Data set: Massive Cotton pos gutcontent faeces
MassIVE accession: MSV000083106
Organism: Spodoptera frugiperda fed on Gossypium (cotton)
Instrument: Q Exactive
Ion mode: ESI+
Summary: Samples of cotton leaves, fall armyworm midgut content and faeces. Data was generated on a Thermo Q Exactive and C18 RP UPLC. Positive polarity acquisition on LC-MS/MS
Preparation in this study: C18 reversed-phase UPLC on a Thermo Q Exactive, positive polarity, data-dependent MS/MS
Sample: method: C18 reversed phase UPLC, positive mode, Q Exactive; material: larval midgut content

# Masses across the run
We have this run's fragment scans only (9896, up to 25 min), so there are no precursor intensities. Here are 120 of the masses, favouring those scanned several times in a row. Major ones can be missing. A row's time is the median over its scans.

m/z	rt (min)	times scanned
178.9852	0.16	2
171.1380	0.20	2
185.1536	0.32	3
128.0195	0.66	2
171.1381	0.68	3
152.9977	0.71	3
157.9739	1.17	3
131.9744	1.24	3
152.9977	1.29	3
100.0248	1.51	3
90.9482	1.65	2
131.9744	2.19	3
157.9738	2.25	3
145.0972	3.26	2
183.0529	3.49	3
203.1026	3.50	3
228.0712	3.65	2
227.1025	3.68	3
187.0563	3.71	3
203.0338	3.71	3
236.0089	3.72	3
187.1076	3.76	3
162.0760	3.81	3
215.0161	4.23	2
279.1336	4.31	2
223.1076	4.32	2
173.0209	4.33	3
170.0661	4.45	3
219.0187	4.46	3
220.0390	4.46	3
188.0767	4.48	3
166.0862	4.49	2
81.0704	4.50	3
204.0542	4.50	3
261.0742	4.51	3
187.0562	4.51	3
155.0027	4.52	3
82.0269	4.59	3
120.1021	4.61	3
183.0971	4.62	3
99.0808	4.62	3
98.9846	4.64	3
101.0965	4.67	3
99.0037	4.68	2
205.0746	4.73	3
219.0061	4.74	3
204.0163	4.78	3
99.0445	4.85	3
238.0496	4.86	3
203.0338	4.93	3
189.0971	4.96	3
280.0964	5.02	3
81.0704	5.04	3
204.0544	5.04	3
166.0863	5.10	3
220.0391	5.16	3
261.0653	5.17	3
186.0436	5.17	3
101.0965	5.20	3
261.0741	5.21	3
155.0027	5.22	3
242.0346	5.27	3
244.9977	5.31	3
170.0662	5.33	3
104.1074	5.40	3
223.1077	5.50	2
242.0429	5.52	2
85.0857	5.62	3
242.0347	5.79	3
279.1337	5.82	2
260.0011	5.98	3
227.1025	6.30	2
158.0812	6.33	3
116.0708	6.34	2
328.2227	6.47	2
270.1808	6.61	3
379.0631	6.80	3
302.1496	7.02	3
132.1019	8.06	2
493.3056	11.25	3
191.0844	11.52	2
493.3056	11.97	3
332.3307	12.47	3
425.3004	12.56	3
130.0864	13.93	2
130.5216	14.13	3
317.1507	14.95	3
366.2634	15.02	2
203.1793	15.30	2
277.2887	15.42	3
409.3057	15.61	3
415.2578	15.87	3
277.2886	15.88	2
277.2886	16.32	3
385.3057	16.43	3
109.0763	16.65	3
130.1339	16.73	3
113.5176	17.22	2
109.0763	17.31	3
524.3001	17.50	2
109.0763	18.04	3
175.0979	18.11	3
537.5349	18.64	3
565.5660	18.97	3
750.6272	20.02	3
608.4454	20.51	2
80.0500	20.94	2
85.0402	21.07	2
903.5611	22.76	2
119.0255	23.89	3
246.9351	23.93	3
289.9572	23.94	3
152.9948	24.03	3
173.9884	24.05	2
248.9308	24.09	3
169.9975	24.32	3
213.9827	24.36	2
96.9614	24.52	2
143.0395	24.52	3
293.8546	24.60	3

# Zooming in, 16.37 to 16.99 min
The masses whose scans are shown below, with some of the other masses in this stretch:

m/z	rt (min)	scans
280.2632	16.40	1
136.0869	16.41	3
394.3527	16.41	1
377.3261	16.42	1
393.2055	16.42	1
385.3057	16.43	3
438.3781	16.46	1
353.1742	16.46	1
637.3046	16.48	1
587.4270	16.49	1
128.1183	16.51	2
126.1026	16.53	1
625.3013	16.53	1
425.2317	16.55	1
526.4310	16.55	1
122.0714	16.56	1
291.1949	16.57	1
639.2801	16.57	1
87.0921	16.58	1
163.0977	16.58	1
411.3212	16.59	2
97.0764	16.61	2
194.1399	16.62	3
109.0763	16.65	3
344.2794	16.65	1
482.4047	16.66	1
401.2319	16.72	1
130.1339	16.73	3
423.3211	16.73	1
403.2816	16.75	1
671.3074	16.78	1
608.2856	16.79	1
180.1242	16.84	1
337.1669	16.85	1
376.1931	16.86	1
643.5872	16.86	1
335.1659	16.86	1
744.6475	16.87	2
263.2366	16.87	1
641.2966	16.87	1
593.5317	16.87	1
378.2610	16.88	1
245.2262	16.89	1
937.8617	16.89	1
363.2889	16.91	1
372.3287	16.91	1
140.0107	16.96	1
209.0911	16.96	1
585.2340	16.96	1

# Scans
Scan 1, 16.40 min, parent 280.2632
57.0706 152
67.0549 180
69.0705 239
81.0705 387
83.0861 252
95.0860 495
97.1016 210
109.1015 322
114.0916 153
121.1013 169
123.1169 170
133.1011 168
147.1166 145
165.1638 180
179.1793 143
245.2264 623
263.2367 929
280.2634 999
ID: Ion formula C18H34NO+; adduct and structure open. Confidence 1.00.
Peak assignments:
- 57.0706 C4H9+
- 67.0549 C5H7+
- 69.0705 C5H9+
- 81.0705 C6H9+
- 83.0861 C6H11+
- 95.0860 C7H11+
- 97.1016 C7H13+
- 109.1015 C8H13+
- 114.0916 C6H12NO+
- 121.1013 C9H13+
- 123.1169 C9H15+
- 133.1011 C10H13+
- 147.1166 C11H15+
- 165.1638 C12H21+
- 179.1793 C13H23+
- 245.2264 C18H29+ loss of H2O + NH3
- 263.2367 C18H31O+ loss of NH3
- 280.2634 precursor

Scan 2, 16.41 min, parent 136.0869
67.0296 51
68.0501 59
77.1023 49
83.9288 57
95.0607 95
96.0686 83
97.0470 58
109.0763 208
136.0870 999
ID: Ion formula C7H10N3+; adduct and structure open. Confidence 1.00.
Peak assignments:
- 67.0296 C3H3N2+ loss of C4H7N
- 68.0501 C4H6N+ loss of C3H4N2
- 95.0607 C5H7N2+ loss of C2H3N
- 109.0763 C6H9N2+ loss of HCN
- 136.0870 precursor

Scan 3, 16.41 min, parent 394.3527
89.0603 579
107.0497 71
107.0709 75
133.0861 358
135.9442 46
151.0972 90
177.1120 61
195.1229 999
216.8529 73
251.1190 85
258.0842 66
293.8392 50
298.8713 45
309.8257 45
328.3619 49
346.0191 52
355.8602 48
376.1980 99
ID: C21H48NO5+; most likely C21H44O5 as [M+NH4]+. No structure assigned. Confidence 0.95.
Ranked candidates for C21H44O5 [M+NH4]+:
- 2-[2-[2-(2-tridecoxyethoxy)ethoxy]ethoxy]ethanol, CCCCCCCCCCCCCOCCOCCOCCOCCO 0.13
- 2-[2-[2-(2-tridecan-7-yloxyethoxy)ethoxy]ethoxy]ethanol, CCCCCCC(CCCCCC)OCCOCCOCCOCCO 0.06
- CCCCCCCCCCCC(C)OCCOCCOCCOCCO (in silico) 0.04
- none of these 0.77
Peak assignments:
- 107.0497 C7H7O+
- 107.0709 C4H11O3+
- 151.0972 C6H15O4+
- 195.1229 C8H19O5+

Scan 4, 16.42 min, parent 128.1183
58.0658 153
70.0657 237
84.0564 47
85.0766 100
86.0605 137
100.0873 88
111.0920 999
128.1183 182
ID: Ion formula C6H14N3+; adduct and structure open. Confidence 1.00.
Ranked candidates for C6H13N3 [M+H]+:
- (2-methyl-1,4,5,6-tetrahydropyrimidin-6-yl)methanamine, CC1=NCCC(CN)N1 0.12
- 3-(3-aminopropylamino)propanenitrile, N#CCCNCCCN 0.06
- none of these 0.82
Peak assignments:
- 58.0658 C3H8N+ loss of C3H6N2
- 70.0657 C4H8N+ loss of C2H6N2
- 84.0564 C3H6N3+ loss of C3H8
- 85.0766 C4H9N2+ loss of C2H5N
- 100.0873 C4H10N3+ loss of C2H4
- 111.0920 C6H11N2+ loss of NH3
- 128.1183 precursor

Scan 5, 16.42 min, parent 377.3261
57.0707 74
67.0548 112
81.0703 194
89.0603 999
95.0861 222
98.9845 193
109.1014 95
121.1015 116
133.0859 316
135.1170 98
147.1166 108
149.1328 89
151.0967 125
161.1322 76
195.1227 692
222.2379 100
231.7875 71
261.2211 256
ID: C21H45O5+; most likely C21H44O5 as [M+H]+. No structure assigned. Confidence 0.93. Class: Organooxygen compounds.
Ranked candidates for C21H44O5 [M+H]+:
- 2-[2-[2-(2-tridecoxyethoxy)ethoxy]ethoxy]ethanol, CCCCCCCCCCCCCOCCOCCOCCOCCO 0.51
- none of these 0.49
Peak assignments:
- 57.0707 C4H9+
- 67.0548 C5H7+
- 81.0703 C6H9+
- 95.0861 C7H11+
- 109.1014 C8H13+
- 121.1015 C9H13+
- 135.1170 C10H15+
- 147.1166 C11H15+
- 149.1328 C11H17+
- 151.0967 C6H15O4+
- 161.1322 C12H17+
- 195.1227 C8H19O5+
- 261.2211 C18H29O+

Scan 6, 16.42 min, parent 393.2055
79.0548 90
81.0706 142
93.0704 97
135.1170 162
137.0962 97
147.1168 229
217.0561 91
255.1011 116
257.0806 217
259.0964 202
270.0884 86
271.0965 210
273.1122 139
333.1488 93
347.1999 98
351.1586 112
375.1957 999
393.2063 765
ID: Ion formula C25H29O4+; adduct and structure open. Confidence 1.00.
Peak assignments:
- 79.0548 C6H7+
- 81.0706 C6H9+
- 93.0704 C7H9+
- 135.1170 C10H15+
- 137.0962 C9H13O+
- 147.1168 C11H15+
- 257.0806 C15H13O4+
- 259.0964 C15H15O4+
- 271.0965 C16H15O4+
- 273.1122 C16H17O4+
- 333.1488 C22H21O3+ loss of C3H8O
- 351.1586 C22H23O4+ loss of C3H6
- 375.1957 C25H27O3+ loss of H2O
- 393.2063 precursor

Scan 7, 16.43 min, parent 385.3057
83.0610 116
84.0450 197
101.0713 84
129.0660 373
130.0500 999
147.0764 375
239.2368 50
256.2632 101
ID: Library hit: Gln-C16:0; C21H40N2O4; [M+H]+; CCCCCCCCCCCCCCCC(=O)NC(CCC(N)=O)C(=O)O. Branching and double-bond position are not determined by this spectrum.
Peak assignments:
- 83.0610 C4H7N2+
- 84.0450 C4H6NO+
- 101.0713 C4H9N2O+
- 129.0660 C5H9N2O2+
- 130.0500 C5H8NO3+
- 147.0764 C5H11N2O3+
- 239.2368 C16H31O+
- 256.2632 C16H34NO+

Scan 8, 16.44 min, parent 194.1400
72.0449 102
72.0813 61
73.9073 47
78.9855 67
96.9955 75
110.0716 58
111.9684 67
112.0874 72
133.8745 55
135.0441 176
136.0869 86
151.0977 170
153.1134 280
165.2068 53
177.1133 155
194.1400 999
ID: Ion formula C9H16N5+; adduct and structure open. Confidence 1.00.
Peak assignments:
- 72.0813 C4H10N+
- 110.0716 C5H8N3+ loss of C4H8N2
- 112.0874 C5H10N3+ loss of C4H6N2
- 136.0869 C7H10N3+ loss of C2H6N2
- 151.0977 C7H11N4+ loss of C2H5N
- 153.1134 C7H13N4+ loss of C2H3N
- 194.1400 precursor

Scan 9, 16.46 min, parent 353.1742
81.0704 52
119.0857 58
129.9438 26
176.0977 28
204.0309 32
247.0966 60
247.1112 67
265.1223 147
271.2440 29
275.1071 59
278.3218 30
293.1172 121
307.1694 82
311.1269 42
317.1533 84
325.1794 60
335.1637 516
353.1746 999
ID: Ion formula C22H25O4+; adduct and structure open. Confidence 0.95.
Peak assignments:
- 81.0704 C6H9+
- 119.0857 C9H11+
- 247.0966 C14H15O4+
- 265.1223 C18H17O2+ loss of C4H8O2
- 275.1071 C19H15O2+
- 293.1172 C19H17O3+ loss of C3H8O
- 307.1694 C21H23O2+ loss of CH2O2
- 317.1533 C22H21O2+ loss of 2 H2O
- 325.1794 C21H25O3+ loss of CO
- 335.1637 C22H23O3+ loss of H2O
- 353.1746 precursor

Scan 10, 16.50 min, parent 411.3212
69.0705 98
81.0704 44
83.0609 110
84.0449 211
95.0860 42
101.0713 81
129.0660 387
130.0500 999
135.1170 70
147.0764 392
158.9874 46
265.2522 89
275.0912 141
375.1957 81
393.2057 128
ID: C23H43N2O4+; most likely C23H42N2O4 as [M+H]+. No structure assigned. Confidence 0.96.
Peak assignments:
- 69.0705 C5H9+
- 81.0704 C6H9+
- 83.0609 C4H7N2+
- 84.0449 C4H6NO+
- 95.0860 C7H11+
- 101.0713 C4H9N2O+
- 129.0660 C5H9N2O2+
- 130.0500 C5H8NO3+
- 135.1170 C10H15+
- 147.0764 C5H11N2O3+
- 265.2522 C18H33O+

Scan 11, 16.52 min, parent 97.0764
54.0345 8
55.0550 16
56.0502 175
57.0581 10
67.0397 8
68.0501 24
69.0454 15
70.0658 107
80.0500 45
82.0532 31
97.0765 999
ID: Ion formula C5H9N2+; adduct and structure open. Confidence 1.00.
Peak assignments:
- 54.0345 C3H4N+ loss of C2H5N
- 55.0550 C4H7+ loss of CH2N2
- 56.0502 C3H6N+ loss of C2H3N
- 68.0501 C4H6N+ loss of CH3N
- 69.0454 C3H5N2+ loss of C2H4
- 70.0658 C4H8N+ loss of HCN
- 80.0500 C5H6N+ loss of NH3
- 97.0765 precursor

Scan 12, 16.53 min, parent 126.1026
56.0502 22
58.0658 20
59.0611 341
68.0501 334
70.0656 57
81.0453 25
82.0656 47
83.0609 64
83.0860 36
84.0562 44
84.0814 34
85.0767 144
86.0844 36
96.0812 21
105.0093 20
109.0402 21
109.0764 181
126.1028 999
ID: Ion formula C6H12N3+; adduct and structure open. Confidence 1.00.
Peak assignments:
- 56.0502 C3H6N+ loss of C3H6N2
- 58.0658 C3H8N+ loss of C3H4N2
- 59.0611 C2H7N2+ loss of C4H5N
- 68.0501 C4H6N+ loss of C2H6N2
- 70.0656 C4H8N+ loss of C2H4N2
- 81.0453 C4H5N2+ loss of C2H7N
- 82.0656 C5H8N+ loss of CH4N2
- 83.0609 C4H7N2+ loss of C2H5N
- 84.0562 C3H6N3+ loss of C3H6
- 84.0814 C5H10N+ loss of CH2N2
- 85.0767 C4H9N2+ loss of C2H3N
- 109.0764 C6H9N2+ loss of NH3
- 126.1028 precursor

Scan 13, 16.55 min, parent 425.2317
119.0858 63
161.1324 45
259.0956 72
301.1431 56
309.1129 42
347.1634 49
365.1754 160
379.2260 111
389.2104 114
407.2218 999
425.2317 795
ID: Best ion formula, uncertain: C26H33O5+. Confidence 0.85.
Peak assignments:
- 119.0858 C9H11+
- 161.1324 C12H17+
- 301.1431 C18H21O4+
- 309.1129 C19H17O4+
- 365.1754 C23H25O4+ loss of C3H8O
- 407.2218 C26H31O4+ loss of H2O
- 425.2317 precursor

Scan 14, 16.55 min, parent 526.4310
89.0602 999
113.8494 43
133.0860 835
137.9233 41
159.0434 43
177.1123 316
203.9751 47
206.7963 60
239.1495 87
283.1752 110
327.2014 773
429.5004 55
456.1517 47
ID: C27H60NO8+; most likely C27H56O8 as [M+NH4]+. No structure assigned. Confidence 0.98. Class: Organooxygen compounds.
Ranked candidates for C27H56O8 [M+NH4]+:
- CCCCCCCCCCCCCOCCOCCOCCOCCOCCOCCOCCO 0.19
- CCCCCCCCCCCC(C)OCCOCCOCCOCCOCCOCCOCCO (in silico) 0.10
- none of these 0.71
Peak assignments:
- 239.1495 C10H23O6+
- 283.1752 C12H27O7+
- 327.2014 C14H31O8+

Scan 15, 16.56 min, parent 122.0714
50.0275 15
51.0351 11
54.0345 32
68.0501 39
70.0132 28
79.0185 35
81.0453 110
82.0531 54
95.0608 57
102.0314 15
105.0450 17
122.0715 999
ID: Ion formula C6H8N3+; adduct and structure open. Confidence 1.00.
Peak assignments:
- 54.0345 C3H4N+ loss of C3H4N2
- 68.0501 C4H6N+ loss of C2H2N2
- 81.0453 C4H5N2+ loss of C2H3N
- 95.0608 C5H7N2+ loss of HCN
- 105.0450 C6H5N2+ loss of NH3
- 122.0715 precursor

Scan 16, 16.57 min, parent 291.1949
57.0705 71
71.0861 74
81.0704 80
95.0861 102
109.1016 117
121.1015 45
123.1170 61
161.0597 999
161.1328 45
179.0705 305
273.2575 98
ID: Octinoxate, CCCCC(CC)COC(=O)C=Cc1ccc(OC)cc1; C18H26O3, [M+H]+. No standard was run. Confidence 0.91. Class: Cinnamic acids and derivatives.
Ranked candidates for C18H26O3 [M+H]+:
- Octinoxate, CCCCC(CC)COC(=O)C=Cc1ccc(OC)cc1 0.91
- none of these 0.09
Peak assignments:
- 57.0705 C4H9+ (*CCCC)
- 71.0861 C5H11+
- 81.0704 C6H9+
- 95.0861 C7H11+
- 109.1016 C8H13+
- 121.1015 C9H13+
- 123.1170 C9H15+
- 161.0597 C10H9O2+ (*C(=O)C=Cc1ccc(OC)cc1)
- 161.1328 C12H17+
- 179.0705 C10H11O3+ (*OC(=O)C=Cc1ccc(OC)cc1)

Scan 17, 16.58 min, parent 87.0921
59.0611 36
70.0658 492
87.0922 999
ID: Tentatively Piperazine, C1CNCCN1 (C4H10N2, [M+H]+). Confidence 0.70.
Ranked candidates for C4H10N2 [M+H]+:
- Piperazine, C1CNCCN1 0.70
- pyrrolidin-3-amine, NC1CCNC1 0.04
- none of these 0.26
Peak assignments:
- 59.0611 C2H7N2+ loss of C2H4
- 70.0658 C4H8N+ loss of NH3
- 87.0922 precursor

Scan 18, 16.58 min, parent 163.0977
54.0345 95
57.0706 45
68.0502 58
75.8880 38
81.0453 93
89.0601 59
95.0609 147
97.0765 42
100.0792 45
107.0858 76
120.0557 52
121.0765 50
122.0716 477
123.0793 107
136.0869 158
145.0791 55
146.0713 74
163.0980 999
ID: Ion formula C8H11N4+; adduct and structure open. Confidence 1.00.
Peak assignments:
- 54.0345 C3H4N+
- 57.0706 C4H9+
- 68.0502 C4H6N+ loss of C4H5N3
- 81.0453 C4H5N2+ loss of C4H6N2
- 95.0609 C5H7N2+ loss of C3H4N2
- 97.0765 C5H9N2+ loss of C3H2N2
- 120.0557 C6H6N3+ loss of C2H5N
- 121.0765 C7H9N2+ loss of CH2N2
- 122.0716 C6H8N3+ loss of C2H3N
- 123.0793 C6H9N3+•
- 136.0869 C7H10N3+ loss of HCN
- 146.0713 C8H8N3+ loss of NH3
- 163.0980 precursor

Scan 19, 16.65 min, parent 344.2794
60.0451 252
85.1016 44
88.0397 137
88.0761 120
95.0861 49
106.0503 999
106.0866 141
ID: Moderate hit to Ser-C16:0, CCCCCCCCCCCCCCCC(=O)NC(CO)C(=O)O; C19H37NO4 as [M+H]+. The formula is firmer than the structure. Chain, branch and double-bond positions are not determined.
Peak assignments:
- 60.0451 C2H6NO+
- 85.1016 C6H13+
- 88.0397 C3H6NO2+
- 95.0861 C7H11+
- 106.0503 C3H8NO3+

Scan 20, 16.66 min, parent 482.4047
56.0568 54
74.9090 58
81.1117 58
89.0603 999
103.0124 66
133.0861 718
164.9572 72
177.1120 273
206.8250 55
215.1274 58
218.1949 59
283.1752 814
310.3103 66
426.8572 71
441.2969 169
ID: C25H56NO7+; most likely C25H52O7 as [M+NH4]+. No structure assigned. Confidence 0.91.
Ranked candidates for C25H52O7 [M+NH4]+:
- CCCCCCCCCCCCCOCCOCCOCCOCCOCCOCCO 0.28
- CCCCCCCCCCCC(C)OCCOCCOCCOCCOCCOCCO (in silico) 0.06
- none of these 0.66
Peak assignments:
- 215.1274 C11H19O4+
- 283.1752 C12H27O7+

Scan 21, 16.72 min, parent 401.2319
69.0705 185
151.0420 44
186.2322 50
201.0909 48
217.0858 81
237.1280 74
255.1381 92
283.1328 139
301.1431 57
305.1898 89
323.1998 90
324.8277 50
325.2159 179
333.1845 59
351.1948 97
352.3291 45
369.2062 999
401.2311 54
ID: Best ion formula, uncertain: C24H33O5+. Confidence 0.85.
Peak assignments:
- 69.0705 C5H9+
- 201.0909 C13H13O2+
- 217.0858 C13H13O3+
- 237.1280 C17H17O+
- 255.1381 C17H19O2+
- 283.1328 C18H19O3+
- 301.1431 C18H21O4+
- 305.1898 C22H25O+
- 325.2159 C22H29O2+ loss of C2H4O3
- 333.1845 C23H25O2+
- 369.2062 C23H29O4+ loss of CH4O
- 401.2311 precursor

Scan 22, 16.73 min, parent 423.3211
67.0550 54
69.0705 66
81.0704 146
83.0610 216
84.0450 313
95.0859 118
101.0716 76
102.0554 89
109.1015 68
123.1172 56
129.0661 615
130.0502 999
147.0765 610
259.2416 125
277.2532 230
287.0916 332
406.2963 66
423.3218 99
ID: C24H43N2O4+; most likely C24H42N2O4 as [M+H]+. No structure assigned. Confidence 0.89. Class: Carboxylic acids and derivatives.
Peak assignments:
- 67.0550 C5H7+
- 69.0705 C5H9+
- 81.0704 C6H9+
- 83.0610 C4H7N2+
- 84.0450 C4H6NO+
- 95.0859 C7H11+
- 101.0716 C4H9N2O+
- 102.0554 C4H8NO2+
- 109.1015 C8H13+
- 123.1172 C9H15+
- 129.0661 C5H9N2O2+
- 130.0502 C5H8NO3+
- 147.0765 C5H11N2O3+
- 277.2532 C19H33O+
- 406.2963 C24H40NO4+ loss of NH3
- 423.3218 precursor

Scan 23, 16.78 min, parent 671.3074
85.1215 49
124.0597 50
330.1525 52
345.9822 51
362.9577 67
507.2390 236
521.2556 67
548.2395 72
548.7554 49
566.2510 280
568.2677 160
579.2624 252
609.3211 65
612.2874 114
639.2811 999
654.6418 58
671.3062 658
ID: Best ion formula, uncertain: C37H43N4O8+. Confidence 0.74. Class: Tetrapyrroles and derivatives.
Ranked candidates for C37H42N4O8 [M+H]+:
- CCc1c(C(=O)OC)c2[nH]c1cc1nc(cc3[nH]c(cc4nc(c2CC(=O)OC)C(CCC(=O)OC)C4C)c(C)c3C=O)C(=O)C1(C)CC 0.30
- none of these 0.70
Peak assignments:
- 548.2395 C30H34N3O7+
- 566.2510 C30H36N3O8+
- 568.2677 C30H38N3O8+
- 579.2624 C34H35N4O5+ loss of C3H8O3
- 639.2811 C36H39N4O7+ loss of CH4O
- 671.3062 precursor

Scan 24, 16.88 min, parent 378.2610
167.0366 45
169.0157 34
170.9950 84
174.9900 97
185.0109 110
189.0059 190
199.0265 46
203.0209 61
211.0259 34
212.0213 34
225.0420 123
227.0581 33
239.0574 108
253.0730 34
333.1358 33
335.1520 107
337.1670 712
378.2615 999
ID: Ion formula C20H37NNaO4+; adduct and structure open. Another ion of the same compound would help confirm this.

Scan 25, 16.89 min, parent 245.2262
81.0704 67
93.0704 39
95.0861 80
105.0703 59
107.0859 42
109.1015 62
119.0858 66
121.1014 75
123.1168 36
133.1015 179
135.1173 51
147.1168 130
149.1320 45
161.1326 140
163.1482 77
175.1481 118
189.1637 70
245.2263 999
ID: Ion formula C18H29+; adduct and structure open. Confidence 1.00.
Peak assignments:
- 81.0704 C6H9+
- 93.0704 C7H9+
- 95.0861 C7H11+
- 105.0703 C8H9+
- 107.0859 C8H11+
- 109.1015 C8H13+
- 119.0858 C9H11+
- 121.1014 C9H13+
- 123.1168 C9H15+
- 133.1015 C10H13+
- 135.1173 C10H15+
- 147.1168 C11H15+ loss of C7H14
- 149.1320 C11H17+ loss of C7H12
- 161.1326 C12H17+ loss of C6H12
- 163.1482 C12H19+ loss of C6H10
- 175.1481 C13H19+ loss of C5H10
- 189.1637 C14H21+ loss of C4H8
- 245.2263 precursor

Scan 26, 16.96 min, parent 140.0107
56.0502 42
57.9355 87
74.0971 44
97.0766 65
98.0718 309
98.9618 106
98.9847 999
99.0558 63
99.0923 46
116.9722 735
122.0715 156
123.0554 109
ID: Unassigned.

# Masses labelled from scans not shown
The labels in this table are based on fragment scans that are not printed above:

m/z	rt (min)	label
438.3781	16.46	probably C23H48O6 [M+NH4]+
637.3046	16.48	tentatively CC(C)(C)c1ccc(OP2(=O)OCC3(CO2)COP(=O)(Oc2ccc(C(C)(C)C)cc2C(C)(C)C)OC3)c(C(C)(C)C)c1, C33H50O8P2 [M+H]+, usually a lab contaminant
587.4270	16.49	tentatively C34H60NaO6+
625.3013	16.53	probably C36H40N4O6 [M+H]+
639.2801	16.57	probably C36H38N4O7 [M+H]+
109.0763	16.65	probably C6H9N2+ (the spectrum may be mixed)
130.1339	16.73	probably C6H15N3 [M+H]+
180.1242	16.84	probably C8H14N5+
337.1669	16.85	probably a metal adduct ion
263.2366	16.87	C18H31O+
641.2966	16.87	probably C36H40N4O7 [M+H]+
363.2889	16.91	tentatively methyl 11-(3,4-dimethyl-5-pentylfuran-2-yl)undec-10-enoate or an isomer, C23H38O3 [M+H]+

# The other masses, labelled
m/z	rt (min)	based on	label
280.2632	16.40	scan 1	C18H34NO+
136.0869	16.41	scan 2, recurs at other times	C7H10N3+ (perhaps background, or a peak's tail)
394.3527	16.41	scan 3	probably C21H44O5 [M+NH4]+
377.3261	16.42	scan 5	probably C21H44O5 [M+H]+
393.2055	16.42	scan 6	C25H29O4+
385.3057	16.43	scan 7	putatively Gln-C16:0 or an isomer, C21H40N2O4 [M+H]+
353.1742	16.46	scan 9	C22H25O4+
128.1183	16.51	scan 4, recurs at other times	C6H14N3+ (perhaps background, or a peak's tail)
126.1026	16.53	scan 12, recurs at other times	C6H12N3+ (perhaps background, or a peak's tail)
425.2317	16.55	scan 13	tentatively C26H33O5+
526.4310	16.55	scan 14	probably C27H56O8 [M+NH4]+
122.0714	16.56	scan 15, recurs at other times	C6H8N3+ (perhaps background, or a peak's tail)
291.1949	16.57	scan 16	Octinoxate, C18H26O3 [M+H]+, usually a lab contaminant
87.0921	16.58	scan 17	tentatively Piperazine, C4H10N2 [M+H]+
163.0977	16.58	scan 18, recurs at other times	C8H11N4+ (perhaps background, or a peak's tail)
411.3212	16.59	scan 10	probably C23H42N2O4 [M+H]+
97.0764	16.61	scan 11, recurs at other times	C5H9N2+ (perhaps background, or a peak's tail)
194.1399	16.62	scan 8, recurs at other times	C9H16N5+ (perhaps background, or a peak's tail)
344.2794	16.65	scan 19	tentatively Ser-C16:0 or an isomer, C19H37NO4 [M+H]+
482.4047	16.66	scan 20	probably C25H52O7 [M+NH4]+
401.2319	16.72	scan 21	tentatively C24H33O5+
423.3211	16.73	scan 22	probably C24H42N2O4 [M+H]+
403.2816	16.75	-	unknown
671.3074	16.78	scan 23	tentatively C37H43N4O8+
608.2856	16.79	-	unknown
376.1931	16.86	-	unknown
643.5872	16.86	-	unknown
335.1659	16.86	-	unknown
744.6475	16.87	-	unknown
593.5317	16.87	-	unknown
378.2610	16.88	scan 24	probably C20H37NNaO4+
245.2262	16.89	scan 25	C18H29+
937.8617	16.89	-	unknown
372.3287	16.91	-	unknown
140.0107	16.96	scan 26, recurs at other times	unknown (perhaps background, or a peak's tail)
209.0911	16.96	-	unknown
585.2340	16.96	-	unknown